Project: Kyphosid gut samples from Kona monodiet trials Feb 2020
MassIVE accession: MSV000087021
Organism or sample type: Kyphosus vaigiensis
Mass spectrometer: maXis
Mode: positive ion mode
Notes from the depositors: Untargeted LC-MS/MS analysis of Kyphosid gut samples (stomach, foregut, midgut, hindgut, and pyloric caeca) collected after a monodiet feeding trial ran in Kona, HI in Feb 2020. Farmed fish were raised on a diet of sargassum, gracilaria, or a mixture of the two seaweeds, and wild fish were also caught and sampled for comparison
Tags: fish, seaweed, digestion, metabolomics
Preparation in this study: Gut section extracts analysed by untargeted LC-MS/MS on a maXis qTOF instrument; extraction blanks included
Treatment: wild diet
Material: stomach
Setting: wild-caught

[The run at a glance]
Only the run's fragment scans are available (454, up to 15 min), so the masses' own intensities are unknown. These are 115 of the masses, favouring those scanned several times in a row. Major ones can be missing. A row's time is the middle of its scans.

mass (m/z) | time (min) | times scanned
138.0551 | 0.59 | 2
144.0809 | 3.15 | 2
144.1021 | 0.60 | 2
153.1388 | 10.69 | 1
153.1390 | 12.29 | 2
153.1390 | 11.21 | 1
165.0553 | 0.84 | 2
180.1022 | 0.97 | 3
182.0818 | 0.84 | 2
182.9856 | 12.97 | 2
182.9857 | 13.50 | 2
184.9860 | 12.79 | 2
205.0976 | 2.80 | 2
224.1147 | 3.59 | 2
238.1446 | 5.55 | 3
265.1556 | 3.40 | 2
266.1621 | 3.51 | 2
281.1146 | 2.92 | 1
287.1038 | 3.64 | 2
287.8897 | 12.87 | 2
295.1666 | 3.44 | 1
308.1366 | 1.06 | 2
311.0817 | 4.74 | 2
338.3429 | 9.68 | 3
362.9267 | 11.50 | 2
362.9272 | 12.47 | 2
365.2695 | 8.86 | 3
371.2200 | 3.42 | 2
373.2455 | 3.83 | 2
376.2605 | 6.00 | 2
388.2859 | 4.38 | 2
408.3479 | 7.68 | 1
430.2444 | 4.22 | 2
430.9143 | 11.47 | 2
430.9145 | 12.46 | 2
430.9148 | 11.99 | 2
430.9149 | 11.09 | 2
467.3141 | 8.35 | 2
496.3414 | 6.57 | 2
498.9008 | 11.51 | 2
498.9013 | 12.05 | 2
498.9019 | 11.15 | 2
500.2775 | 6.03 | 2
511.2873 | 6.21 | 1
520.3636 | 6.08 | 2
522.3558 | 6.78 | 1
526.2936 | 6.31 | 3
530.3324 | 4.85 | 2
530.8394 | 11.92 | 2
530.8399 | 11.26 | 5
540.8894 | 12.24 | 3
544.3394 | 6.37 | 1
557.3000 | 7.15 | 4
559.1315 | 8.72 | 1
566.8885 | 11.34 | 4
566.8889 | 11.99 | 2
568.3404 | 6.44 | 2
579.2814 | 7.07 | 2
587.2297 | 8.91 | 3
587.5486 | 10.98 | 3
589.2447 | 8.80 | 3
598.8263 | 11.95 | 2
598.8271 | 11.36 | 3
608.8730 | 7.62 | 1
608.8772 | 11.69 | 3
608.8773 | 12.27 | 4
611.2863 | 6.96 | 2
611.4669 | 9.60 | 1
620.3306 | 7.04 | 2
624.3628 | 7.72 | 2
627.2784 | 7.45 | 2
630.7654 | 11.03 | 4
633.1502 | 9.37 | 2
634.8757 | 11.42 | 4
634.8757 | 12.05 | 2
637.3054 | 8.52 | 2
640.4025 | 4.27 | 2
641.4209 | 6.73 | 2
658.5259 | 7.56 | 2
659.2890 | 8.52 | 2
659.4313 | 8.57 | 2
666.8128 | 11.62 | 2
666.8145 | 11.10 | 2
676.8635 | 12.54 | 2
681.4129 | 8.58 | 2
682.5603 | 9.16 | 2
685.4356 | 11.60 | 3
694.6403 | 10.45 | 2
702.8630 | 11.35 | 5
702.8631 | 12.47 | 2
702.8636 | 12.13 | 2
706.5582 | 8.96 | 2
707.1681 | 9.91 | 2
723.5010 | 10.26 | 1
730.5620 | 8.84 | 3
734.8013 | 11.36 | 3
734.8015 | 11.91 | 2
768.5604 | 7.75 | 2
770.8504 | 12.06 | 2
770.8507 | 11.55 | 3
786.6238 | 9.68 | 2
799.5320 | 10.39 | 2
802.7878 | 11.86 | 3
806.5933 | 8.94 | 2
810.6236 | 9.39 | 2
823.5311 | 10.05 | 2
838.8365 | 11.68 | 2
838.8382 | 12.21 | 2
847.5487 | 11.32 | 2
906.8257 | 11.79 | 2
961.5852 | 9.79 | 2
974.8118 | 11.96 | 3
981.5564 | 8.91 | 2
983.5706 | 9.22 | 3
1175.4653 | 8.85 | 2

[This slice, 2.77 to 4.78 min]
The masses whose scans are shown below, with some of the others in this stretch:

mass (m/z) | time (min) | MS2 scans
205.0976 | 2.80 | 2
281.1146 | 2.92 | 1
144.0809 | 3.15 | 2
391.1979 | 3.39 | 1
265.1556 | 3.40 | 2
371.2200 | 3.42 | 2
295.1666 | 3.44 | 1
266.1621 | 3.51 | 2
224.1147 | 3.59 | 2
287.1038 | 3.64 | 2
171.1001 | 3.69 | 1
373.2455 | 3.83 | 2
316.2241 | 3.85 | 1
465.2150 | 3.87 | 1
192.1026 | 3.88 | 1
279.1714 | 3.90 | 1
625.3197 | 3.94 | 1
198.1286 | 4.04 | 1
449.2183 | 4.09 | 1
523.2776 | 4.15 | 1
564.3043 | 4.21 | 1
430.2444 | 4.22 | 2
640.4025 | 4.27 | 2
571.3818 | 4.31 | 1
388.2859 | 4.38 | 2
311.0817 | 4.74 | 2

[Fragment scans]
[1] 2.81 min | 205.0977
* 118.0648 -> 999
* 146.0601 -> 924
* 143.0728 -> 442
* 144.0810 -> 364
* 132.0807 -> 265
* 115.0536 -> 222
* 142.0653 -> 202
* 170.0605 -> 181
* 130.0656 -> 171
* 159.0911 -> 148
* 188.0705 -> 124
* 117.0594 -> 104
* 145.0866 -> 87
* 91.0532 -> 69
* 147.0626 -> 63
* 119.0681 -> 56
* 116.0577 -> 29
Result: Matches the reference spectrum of Tryptophan. Formula C11H12N2O2, ion [M+H]+, structure NC(Cc1c[nH]c2ccccc12)C(=O)O. A positional isomer or stereoisomer could give the same spectrum. Class: Organoheterocyclic compounds / Indoles and derivatives.
Fragment ions:
- 91.0532 C7H7+ (C4H6N2O2 lost)
- 115.0536 C9H7+ (C2H6N2O2 lost)
- 118.0648 C8H8N+ (*c1c[nH]c2ccccc12)
- 130.0656 C9H8N+ indolylmethyl (quinolinium)
- 132.0807 C9H10N+ (*Cc1c[nH]c2ccccc12)
- 142.0653 C10H8N+ (CH5NO2 lost)
- 144.0810 C10H10N+ (CH3NO2 lost)
- 146.0601 C9H8NO+ (C2H5NO lost)
- 159.0911 C10H11N2+ tryptophan immonium
- 170.0605 C11H8NO+ (H2O + NH3 lost)
- 188.0705 C11H10NO2+ (NH3 lost)

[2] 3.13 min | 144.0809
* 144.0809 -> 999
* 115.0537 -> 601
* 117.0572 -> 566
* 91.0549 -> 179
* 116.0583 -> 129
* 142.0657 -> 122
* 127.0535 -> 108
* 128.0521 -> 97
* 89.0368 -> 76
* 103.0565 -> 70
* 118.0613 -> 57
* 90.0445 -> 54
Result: Composition C10H10N+; not identified further. Estimated probability 1.00. Likely class: Indoles and derivatives.
Fragment ions:
- 91.0549 C7H7+ (C3H3N lost)
- 115.0537 C9H7+ (CH3N lost)
- 127.0535 C10H7+ (NH3 lost)
- 144.0809 precursor

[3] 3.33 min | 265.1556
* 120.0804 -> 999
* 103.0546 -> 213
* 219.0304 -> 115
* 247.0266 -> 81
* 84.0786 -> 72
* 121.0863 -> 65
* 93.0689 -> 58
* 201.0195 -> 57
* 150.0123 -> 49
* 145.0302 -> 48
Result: [M+H]+ of C14H20N2O3; a weak lead is Phenylalanylvaline, CC(C)C(NC(=O)C(N)Cc1ccccc1)C(=O)O or something close to it. Estimated probability 0.65. Likely class: Carboxylic acids and derivatives.
Fragment ions:
- 93.0689 C7H9+ (C7H12N2O3 lost)
- 103.0546 C8H7+ (C6H14N2O3 lost)
- 120.0804 C8H10N+ (C6H11NO3 lost)

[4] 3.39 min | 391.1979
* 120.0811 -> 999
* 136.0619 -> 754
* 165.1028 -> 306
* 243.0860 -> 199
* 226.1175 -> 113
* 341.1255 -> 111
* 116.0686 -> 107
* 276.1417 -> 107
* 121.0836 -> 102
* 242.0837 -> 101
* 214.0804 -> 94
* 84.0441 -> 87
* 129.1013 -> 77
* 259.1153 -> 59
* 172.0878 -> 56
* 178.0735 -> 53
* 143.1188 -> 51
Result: Small ions: 143.1188 C7H15N2O+, 120.0811 C8H10N+, 84.0441 C4H6NO+. Commonly read as 120.0811 (phenylalanine immonium), though other structures fit. Candidate ion formulas, none certain: C19H27N4O5+ 0.15. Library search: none.

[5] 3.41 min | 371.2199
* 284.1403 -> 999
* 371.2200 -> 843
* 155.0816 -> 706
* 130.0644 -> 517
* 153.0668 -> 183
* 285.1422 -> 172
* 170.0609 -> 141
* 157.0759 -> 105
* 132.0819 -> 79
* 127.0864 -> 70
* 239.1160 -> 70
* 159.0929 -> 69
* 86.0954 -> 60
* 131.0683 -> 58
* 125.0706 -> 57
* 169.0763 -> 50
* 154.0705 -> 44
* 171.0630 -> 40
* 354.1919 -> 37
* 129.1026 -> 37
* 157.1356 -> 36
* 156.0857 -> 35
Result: Best ion formula, uncertain: C19H27N6O2+. Estimated probability 0.65.
Fragment ions:
- 86.0954 C5H12N+
- 125.0706 C6H9N2O+
- 127.0864 C6H11N2O+
- 130.0644 C9H8N+
- 132.0819 C9H10N+
- 153.0668 C7H9N2O2+
- 155.0816 C7H11N2O2+
- 157.0759 C10H9N2+
- 169.0763 C11H9N2+
- 170.0609 C11H8NO+
- 284.1403 C16H18N3O2+ (C3H9N3 lost)
- 371.2200 precursor

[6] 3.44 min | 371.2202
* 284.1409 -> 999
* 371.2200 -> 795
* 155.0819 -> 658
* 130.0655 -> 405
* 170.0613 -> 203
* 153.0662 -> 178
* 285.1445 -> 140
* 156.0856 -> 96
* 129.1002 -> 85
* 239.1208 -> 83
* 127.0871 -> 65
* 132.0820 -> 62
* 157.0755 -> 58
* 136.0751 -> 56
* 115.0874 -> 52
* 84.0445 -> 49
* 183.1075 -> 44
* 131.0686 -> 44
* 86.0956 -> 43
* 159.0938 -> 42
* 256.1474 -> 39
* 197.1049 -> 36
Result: Best ion formula, uncertain: C19H27N6O2+. Estimated probability 0.65.
Fragment ions:
- 84.0445 C4H6NO+
- 86.0956 C5H12N+
- 115.0874 C5H11N2O+
- 127.0871 C6H11N2O+
- 130.0655 C9H8N+
- 136.0751 C8H10NO+
- 153.0662 C7H9N2O2+
- 155.0819 C7H11N2O2+
- 157.0755 C10H9N2+
- 284.1409 C16H18N3O2+ (C3H9N3 lost)
- 371.2200 precursor

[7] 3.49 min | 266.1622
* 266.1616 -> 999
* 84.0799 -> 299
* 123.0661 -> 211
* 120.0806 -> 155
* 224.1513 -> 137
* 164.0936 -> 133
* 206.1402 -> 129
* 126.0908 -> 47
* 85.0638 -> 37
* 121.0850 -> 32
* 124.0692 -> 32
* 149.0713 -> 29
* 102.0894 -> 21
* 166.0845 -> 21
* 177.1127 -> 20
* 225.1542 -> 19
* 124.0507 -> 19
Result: Losses from the precursor: C2H2O to 224.1513, C2H4O2 to 206.1402. Small ions: 120.0806 C8H10N+, 84.0799 C5H10N+. Commonly read as 120.0806 (phenylalanine immonium), 84.0799 (lysine or pipecolate immonium), though other structures fit. No formula scored well. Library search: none.

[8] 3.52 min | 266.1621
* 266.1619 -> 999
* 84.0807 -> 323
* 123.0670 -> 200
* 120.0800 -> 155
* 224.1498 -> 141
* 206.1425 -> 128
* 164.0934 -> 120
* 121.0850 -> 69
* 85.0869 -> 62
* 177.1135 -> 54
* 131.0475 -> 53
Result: Losses from the precursor: C2H2O to 224.1498. Small ions: 84.0807 C5H10N+. Commonly read as 84.0807 (lysine or pipecolate immonium), though other structures fit. No formula scored well. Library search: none.

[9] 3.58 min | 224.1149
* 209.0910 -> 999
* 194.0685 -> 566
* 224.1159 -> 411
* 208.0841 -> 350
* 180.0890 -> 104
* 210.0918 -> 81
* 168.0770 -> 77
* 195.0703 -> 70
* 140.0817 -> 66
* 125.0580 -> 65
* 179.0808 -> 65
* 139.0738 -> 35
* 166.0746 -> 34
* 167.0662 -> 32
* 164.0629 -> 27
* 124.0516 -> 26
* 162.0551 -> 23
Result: Best ion formula, uncertain: C9H14N5O2+. Estimated probability 0.63. Likely class: Imidazopyrimidines.
Fragment ions:
- 140.0817 C6H10N3O+ (C3H4N2O lost)
- 168.0770 C7H10N3O2+ (C2H4N2 lost)
- 194.0685 C7H8N5O2+ (C2H6 lost)
- 208.0841 C8H10N5O2+ (CH4 lost)
- 224.1159 precursor

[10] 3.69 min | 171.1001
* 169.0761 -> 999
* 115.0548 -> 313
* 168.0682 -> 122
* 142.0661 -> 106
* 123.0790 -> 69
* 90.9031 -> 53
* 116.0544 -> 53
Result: No formula scored well. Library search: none.

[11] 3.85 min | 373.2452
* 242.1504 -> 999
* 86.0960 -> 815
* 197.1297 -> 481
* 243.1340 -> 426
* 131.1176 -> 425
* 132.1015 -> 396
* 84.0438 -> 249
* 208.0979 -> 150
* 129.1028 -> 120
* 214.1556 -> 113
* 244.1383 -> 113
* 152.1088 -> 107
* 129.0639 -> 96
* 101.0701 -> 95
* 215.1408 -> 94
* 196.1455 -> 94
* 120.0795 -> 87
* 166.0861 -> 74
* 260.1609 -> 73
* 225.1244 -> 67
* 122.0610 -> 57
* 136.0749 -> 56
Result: Likely formula C17H32N4O5 ([M+H]+, ion C17H33N4O5+). Estimated probability 0.99.
Fragment ions:
- 84.0438 C4H6NO+
- 86.0960 C5H12N+
- 101.0701 C4H9N2O+
- 120.0795 C8H10N+
- 122.0610 C7H8NO+
- 129.1028 C6H13N2O+
- 131.1176 C6H15N2O+
- 132.1015 C6H14NO2+
- 136.0749 C8H10NO+
- 166.0861 C9H12NO2+
- 197.1297 C10H17N2O2+ (C7H16N2O3 lost)
- 214.1556 C10H20N3O2+ (C7H13NO3 lost)
- 225.1244 C11H17N2O3+ (C6H16N2O2 lost)
- 242.1504 C11H20N3O3+ (C6H13NO2 lost)
- 243.1340 C11H19N2O4+ (C6H14N2O lost)
- 260.1609 C11H22N3O4+ (C6H11NO lost)

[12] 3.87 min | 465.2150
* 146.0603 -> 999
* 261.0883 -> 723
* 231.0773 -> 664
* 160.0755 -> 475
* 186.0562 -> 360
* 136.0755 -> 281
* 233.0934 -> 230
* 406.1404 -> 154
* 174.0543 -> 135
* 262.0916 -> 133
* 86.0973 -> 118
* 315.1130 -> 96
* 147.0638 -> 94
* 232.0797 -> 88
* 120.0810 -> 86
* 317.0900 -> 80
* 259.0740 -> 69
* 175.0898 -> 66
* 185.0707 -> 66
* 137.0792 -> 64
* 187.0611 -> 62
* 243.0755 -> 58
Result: Losses from the precursor: C3H9N to 406.1404. Small ions: 120.0810 C8H10N+, 86.0973 C5H12N+. No formula scored well. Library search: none.

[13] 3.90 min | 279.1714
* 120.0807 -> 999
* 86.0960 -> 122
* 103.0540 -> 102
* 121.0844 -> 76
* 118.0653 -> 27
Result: [M+H]+ of C15H22N2O3; a weak lead is H-Phe-Leu-OH, CC(C)CC(NC(=O)C(N)Cc1ccccc1)C(=O)O or something close to it. Estimated probability 0.55. Likely class: Carboxylic acids and derivatives.
Fragment ions:
- 86.0960 C5H12N+ (C10H11NO3 lost)
- 103.0540 C8H7+ (C7H16N2O3 lost)
- 120.0807 C8H10N+ (C7H13NO3 lost)

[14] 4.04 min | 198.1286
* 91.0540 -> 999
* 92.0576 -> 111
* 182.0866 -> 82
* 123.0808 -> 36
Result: Composition C14H16N+; not identified further. Estimated probability 1.00.
Fragment ions:
- 91.0540 C7H7+ (C7H9N lost)

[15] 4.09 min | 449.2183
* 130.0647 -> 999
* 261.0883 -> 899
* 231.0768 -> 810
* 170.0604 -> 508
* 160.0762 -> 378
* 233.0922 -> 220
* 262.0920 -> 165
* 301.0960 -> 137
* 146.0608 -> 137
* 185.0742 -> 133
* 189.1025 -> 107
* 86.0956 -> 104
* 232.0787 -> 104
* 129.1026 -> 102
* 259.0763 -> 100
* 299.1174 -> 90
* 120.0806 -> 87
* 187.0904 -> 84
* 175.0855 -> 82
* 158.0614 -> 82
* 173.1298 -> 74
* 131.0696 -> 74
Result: Best ion formula, uncertain: C25H29N4O4+. Estimated probability 0.58.
Fragment ions:
- 86.0956 C5H12N+
- 120.0806 C8H10N+
- 129.1026 C6H13N2O+
- 130.0647 C9H8N+
- 146.0608 C9H8NO+
- 160.0762 C10H10NO+
- 170.0604 C11H8NO+
- 175.0855 C10H11N2O+
- 189.1025 C11H13N2O+
- 231.0768 C12H11N2O3+
- 233.0922 C12H13N2O3+
- 259.0763 C18H11O2+ (C7H18N4O2 lost)
- 261.0883 C13H13N2O4+ (C12H16N2 lost)
- 299.1174 C20H15N2O+ (C5H14N2O3 lost)
- 301.0960 C19H13N2O2+ (C6H16N2O2 lost)
Structure candidates for C25H28N4O4 [M+H]+, most likely first:
- 0.17 C[N+](C)(C)C(Cc1c[nH]c2c(O)cccc12)C(=O)NC(Cc1c[nH]c2ccccc12)C(=O)[O-]
- 0.06 C[N+](C)(C)C(Cc1c[nH]c2c(O)cccc12)C(=O)NC(Cc1cc2ccccc2[nH]1)C(=O)[O-]
- 0.77 other

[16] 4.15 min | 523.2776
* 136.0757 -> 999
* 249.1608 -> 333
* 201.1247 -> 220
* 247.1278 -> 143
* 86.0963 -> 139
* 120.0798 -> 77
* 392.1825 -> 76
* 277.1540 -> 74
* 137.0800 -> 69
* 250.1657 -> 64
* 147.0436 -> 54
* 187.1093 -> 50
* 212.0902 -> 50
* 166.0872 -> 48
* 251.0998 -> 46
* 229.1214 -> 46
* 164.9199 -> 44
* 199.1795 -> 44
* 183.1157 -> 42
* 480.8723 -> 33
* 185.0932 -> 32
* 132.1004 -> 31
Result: Likely formula C25H38N4O8 ([M+H]+, ion C25H39N4O8+). Estimated probability 0.87. Likely class: Polypeptides.
Fragment ions:
- 86.0963 C5H12N+
- 120.0798 C8H10N+
- 136.0757 C8H10NO+
- 147.0436 C9H7O2+
- 166.0872 C9H12NO2+
- 183.1157 C14H15+
- 199.1795 C11H23N2O+
- 201.1247 C9H17N2O3+
- 229.1214 C15H17O2+
- 247.1278 C10H19N2O5+
- 249.1608 C14H21N2O2+
- 277.1540 C15H21N2O3+

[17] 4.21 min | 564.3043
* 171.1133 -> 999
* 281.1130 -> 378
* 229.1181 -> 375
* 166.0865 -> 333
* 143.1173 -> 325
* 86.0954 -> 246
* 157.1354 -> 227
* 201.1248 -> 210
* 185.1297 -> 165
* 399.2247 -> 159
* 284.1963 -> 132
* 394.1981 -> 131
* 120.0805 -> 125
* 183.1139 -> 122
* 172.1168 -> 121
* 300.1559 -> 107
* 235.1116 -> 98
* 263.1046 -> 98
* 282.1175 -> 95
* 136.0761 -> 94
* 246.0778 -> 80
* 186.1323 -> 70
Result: Likely formula C27H41N5O8 ([M+H]+, ion C27H42N5O8+). Estimated probability 0.98.
Fragment ions:
- 86.0954 C5H12N+
- 120.0805 C8H10N+
- 136.0761 C8H10NO+
- 143.1173 C7H15N2O+
- 166.0865 C9H12NO2+
- 171.1133 C8H15N2O2+
- 183.1139 C9H15N2O2+
- 229.1181 C10H17N2O4+
- 235.1116 C17H15O+
- 246.0778 C14H8N5+
- 281.1130 C13H17N2O5+
- 284.1963 C14H26N3O3+
- 300.1559 C13H22N3O5+

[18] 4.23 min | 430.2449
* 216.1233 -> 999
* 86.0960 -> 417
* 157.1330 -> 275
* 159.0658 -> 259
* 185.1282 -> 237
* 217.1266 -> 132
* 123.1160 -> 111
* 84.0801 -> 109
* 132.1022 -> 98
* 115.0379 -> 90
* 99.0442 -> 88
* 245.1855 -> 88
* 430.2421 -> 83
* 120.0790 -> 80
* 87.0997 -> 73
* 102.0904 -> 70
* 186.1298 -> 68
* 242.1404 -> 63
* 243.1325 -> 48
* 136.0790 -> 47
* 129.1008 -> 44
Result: Best ion formula, uncertain: C21H36NO8+. Estimated probability 0.58.
Fragment ions:
- 84.0801 C5H10N+
- 86.0960 C5H12N+
- 99.0442 C5H7O2+
- 102.0904 C5H12NO+
- 115.0379 C5H7O3+
- 123.1160 C9H15+
- 132.1022 C6H14NO2+
- 159.0658 C7H11O4+
- 216.1233 C10H18NO4+
- 430.2421 precursor
Structure candidates for C21H35NO8 [M+H]+, most likely first:
- 0.14 CC1(C)CC(OC(=O)CCCC(=O)O)CC(C)(C)N1CCOC(=O)CCCC(=O)O (in silico)
- 0.86 other

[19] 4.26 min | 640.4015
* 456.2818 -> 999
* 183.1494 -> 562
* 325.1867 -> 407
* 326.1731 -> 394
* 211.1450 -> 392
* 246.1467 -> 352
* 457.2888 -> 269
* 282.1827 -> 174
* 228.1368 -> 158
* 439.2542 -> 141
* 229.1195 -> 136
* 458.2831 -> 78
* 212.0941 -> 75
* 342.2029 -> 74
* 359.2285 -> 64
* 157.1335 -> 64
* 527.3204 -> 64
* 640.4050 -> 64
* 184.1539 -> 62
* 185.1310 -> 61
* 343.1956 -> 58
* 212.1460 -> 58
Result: Likely formula C30H53N7O8 ([M+H]+, ion C30H54N7O8+). Estimated probability 0.97. Likely class: Polypeptides.
Fragment ions:
- 157.1335 C8H17N2O+
- 183.1494 C10H19N2O+
- 185.1310 C14H17+
- 211.1450 C11H19N2O2+
- 359.2285 C16H31N4O5+
- 439.2542 C21H35N4O6+
- 456.2818 C21H38N5O6+ (C9H16N2O2 lost)
- 457.2888 C23H41N2O7+ (C7H13N5O lost)
- 458.2831 C22H40N3O7+ (C8H14N4O lost)
- 640.4050 precursor

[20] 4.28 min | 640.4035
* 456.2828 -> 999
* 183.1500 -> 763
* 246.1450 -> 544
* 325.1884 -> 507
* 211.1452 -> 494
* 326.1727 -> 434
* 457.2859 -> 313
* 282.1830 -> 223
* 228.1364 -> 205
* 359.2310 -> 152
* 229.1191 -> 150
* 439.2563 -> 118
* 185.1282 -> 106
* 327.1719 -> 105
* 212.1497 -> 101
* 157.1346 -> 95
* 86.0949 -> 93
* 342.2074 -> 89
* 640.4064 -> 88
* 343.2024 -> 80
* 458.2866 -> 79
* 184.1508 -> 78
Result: Likely formula C30H53N7O8 ([M+H]+, ion C30H54N7O8+). Estimated probability 0.98. Likely class: Polypeptides.
Fragment ions:
- 157.1346 C8H17N2O+
- 183.1500 C10H19N2O+
- 185.1282 C9H17N2O2+
- 211.1452 C11H19N2O2+
- 439.2563 C21H35N4O6+
- 456.2828 C21H38N5O6+ (C9H16N2O2 lost)
- 640.4064 precursor

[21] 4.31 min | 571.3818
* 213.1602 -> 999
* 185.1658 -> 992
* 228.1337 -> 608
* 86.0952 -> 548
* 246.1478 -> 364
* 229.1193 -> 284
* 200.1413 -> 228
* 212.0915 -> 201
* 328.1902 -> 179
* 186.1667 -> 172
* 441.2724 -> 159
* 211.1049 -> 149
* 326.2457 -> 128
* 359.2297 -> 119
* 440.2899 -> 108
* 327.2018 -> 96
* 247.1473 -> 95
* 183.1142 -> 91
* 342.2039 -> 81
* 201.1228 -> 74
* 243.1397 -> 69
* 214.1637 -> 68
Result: Likely formula C27H50N6O7 ([M+H]+, ion C27H51N6O7+). Estimated probability 0.98. Likely class: Carboxylic acids and derivatives.
Fragment ions:
- 86.0952 C5H12N+
- 185.1658 C10H21N2O+
- 201.1228 C9H17N2O3+
- 213.1602 C11H21N2O2+
- 228.1337 C10H18N3O3+
- 246.1478 C15H20NO2+
- 247.1473 C19H19+
- 327.2018 C15H27N4O4+
- 342.2039 C16H28N3O5+
- 359.2297 C16H31N4O5+
- 440.2899 C26H38N3O3+

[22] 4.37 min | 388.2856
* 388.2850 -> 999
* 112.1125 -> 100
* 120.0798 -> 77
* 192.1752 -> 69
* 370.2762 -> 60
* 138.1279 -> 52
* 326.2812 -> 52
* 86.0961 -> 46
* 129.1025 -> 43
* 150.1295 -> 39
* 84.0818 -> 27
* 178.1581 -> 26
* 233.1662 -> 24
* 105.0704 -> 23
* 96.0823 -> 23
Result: Best ion formula, uncertain: C24H38NO3+. Estimated probability 0.72.
Fragment ions:
- 84.0818 C5H10N+
- 86.0961 C5H12N+
- 105.0704 C8H9+
- 112.1125 C7H14N+
- 120.0798 C8H10N+
- 138.1279 C9H16N+
- 178.1581 C12H20N+
- 192.1752 C13H22N+ (C11H16O3 lost)
- 370.2762 C24H36NO2+ (H2O lost)
- 388.2850 precursor
Structure candidates for C24H37NO3 [M+H]+, most likely first:
- 0.08 CC12CCC3C(CC4OC45CC(O)CCC35C)C1CC(N1CCCCC1)C2=O
- 0.07 CC12CCC3C(CC4OC45CC4OC4CC35C)C1CC(N1CCCCC1)C2O
- 0.85 other

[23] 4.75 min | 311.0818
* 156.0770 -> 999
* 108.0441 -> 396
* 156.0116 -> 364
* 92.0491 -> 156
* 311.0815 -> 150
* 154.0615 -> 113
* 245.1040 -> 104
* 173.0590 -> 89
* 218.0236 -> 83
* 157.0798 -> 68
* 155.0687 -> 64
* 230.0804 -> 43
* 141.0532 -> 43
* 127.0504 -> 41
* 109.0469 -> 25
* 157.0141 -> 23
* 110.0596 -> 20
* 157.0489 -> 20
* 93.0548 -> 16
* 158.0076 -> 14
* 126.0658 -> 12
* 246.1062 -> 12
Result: [M+H]+ of C12H14N4O4S, probably Sulfadimethoxine, COc1cc(NS(=O)(=O)c2ccc(N)cc2)nc(OC)n1. Estimated probability 0.79. Likely class: Benzene and substituted derivatives.
Fragment ions:
- 92.0491 C6H6N+ (*c1ccc(N)cc1)
- 108.0441 C6H6NO+
- 127.0504 C5H7N2O2+ (C7H8N2O2S lost)
- 154.0615 C6H8N3O2+ (*Nc1cc(OC)nc(OC)n1)
- 156.0116 C6H6NO2S+ (*S(=O)(=O)c1ccc(N)cc1)
- 156.0770 C6H10N3O2+ (*Nc1cc(OC)nc(OC)n1)
- 218.0236 C6H8N3O4S+ (*S(=O)(=O)Nc1cc(OC)nc(OC)n1)
- 245.1040 C12H13N4O2+ (H2O2S lost)
- 311.0815 precursor
Structure candidates for C12H14N4O4S [M+H]+, most likely first:
- 0.79 Sulfadimethoxine, COc1cc(NS(=O)(=O)c2ccc(N)cc2)nc(OC)n1
- 0.09 sulphamoprine, COc1cc(OC)nc(NS(=O)(=O)c2ccc(N)cc2)n1
- 0.05 Sulfadoxine, COc1ncnc(NS(=O)(=O)c2ccc(N)cc2)c1OC
- 0.07 other

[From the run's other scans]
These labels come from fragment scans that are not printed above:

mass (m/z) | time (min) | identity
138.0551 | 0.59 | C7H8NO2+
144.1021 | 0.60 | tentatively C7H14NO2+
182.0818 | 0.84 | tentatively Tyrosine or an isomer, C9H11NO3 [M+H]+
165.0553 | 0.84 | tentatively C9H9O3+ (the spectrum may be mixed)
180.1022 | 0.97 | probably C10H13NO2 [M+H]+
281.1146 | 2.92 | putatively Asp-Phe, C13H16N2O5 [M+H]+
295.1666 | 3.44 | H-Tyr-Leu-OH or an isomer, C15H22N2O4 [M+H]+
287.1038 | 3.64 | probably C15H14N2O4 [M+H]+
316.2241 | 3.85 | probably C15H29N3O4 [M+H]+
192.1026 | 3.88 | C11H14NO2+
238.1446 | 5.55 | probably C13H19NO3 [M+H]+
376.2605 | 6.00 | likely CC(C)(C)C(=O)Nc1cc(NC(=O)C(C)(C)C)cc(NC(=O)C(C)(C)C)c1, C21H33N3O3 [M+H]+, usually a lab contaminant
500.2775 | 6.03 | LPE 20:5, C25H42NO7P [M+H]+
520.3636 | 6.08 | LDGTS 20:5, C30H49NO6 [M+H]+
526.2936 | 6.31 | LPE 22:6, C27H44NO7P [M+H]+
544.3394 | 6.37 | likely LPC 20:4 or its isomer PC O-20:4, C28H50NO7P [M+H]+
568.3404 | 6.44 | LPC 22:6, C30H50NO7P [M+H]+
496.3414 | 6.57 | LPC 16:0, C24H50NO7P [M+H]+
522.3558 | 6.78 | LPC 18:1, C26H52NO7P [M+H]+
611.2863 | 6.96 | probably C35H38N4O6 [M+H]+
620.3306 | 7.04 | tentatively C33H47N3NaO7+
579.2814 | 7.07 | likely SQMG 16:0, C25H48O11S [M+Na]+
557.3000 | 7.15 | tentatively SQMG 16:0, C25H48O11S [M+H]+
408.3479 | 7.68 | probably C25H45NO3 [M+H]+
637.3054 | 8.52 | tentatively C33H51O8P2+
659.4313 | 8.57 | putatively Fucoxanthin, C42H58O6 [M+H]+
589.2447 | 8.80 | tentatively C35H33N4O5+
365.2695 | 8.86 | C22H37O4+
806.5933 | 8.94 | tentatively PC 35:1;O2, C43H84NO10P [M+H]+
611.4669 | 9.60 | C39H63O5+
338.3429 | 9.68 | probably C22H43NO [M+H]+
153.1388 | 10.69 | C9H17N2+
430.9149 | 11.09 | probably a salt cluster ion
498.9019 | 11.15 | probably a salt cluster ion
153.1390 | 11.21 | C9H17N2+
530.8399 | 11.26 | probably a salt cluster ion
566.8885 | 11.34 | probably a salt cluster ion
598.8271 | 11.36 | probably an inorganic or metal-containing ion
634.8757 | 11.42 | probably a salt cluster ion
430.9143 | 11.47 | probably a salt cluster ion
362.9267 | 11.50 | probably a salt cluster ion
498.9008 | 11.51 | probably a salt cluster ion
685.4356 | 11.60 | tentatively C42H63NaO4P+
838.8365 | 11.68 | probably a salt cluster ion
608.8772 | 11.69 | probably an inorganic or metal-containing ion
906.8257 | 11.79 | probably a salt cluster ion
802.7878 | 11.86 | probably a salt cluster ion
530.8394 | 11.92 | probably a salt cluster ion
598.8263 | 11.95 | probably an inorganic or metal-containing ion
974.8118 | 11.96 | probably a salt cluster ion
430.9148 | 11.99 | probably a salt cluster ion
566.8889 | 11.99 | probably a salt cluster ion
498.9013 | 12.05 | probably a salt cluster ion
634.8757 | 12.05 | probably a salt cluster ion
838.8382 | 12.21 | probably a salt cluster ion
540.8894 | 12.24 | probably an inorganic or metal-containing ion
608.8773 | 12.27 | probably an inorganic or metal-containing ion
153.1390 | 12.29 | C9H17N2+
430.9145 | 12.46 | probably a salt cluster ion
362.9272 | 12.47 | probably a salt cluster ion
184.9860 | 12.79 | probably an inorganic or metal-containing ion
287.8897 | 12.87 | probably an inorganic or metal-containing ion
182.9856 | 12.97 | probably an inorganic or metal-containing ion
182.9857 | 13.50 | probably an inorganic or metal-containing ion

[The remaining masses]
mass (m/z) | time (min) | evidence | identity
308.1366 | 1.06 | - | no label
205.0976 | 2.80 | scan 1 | putatively Tryptophan, C11H12N2O2 [M+H]+
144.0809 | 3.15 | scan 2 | C10H10N+
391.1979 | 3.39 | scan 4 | no label
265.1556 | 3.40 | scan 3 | tentatively Phenylalanylvaline or an isomer, C14H20N2O3 [M+H]+
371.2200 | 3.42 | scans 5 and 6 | tentatively C19H27N6O2+
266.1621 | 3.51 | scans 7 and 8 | no label
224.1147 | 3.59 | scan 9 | tentatively C9H14N5O2+
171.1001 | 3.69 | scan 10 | no label
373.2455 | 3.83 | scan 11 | probably C17H32N4O5 [M+H]+
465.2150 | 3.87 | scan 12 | no label
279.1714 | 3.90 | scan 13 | tentatively H-Phe-Leu-OH or an isomer, C15H22N2O3 [M+H]+
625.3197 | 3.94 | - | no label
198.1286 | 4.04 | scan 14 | C14H16N+
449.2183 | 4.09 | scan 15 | tentatively C25H29N4O4+
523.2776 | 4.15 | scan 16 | probably C25H38N4O8 [M+H]+
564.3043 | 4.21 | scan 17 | probably C27H41N5O8 [M+H]+
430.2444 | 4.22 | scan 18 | tentatively C21H36NO8+
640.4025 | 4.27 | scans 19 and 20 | probably C30H53N7O8 [M+H]+
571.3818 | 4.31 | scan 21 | probably C27H50N6O7 [M+H]+
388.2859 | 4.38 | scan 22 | tentatively C24H38NO3+
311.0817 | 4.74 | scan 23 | likely Sulfadimethoxine, C12H14N4O4S [M+H]+, often an added standard
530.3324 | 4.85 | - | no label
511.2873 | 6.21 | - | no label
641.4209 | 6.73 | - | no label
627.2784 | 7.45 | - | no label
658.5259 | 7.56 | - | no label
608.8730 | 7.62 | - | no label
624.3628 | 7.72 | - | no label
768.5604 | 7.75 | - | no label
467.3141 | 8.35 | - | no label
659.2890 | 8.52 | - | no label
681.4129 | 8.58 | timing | probably [M+Na]+ of the molecule that gives 659.4313 (putatively Fucoxanthin)
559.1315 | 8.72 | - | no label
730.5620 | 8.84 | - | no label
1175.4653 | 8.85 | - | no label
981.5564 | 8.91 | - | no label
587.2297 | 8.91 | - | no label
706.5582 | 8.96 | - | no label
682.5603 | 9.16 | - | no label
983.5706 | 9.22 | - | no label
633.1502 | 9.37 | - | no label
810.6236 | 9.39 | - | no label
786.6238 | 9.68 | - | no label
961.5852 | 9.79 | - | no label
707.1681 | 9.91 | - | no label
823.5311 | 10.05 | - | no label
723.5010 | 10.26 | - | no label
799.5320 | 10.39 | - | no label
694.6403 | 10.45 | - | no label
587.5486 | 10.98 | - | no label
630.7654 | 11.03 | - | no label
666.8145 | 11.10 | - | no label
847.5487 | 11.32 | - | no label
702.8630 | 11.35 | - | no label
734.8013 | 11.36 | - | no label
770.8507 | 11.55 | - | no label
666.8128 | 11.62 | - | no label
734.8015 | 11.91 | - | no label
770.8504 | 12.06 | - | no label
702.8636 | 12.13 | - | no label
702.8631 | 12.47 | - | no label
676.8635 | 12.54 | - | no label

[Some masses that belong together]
- At 8.57 min, 2 masses probably come from one molecule, putatively Fucoxanthin (C42H58O6): 659.4313 [M+H]+ and 681.4129 [M+Na]+.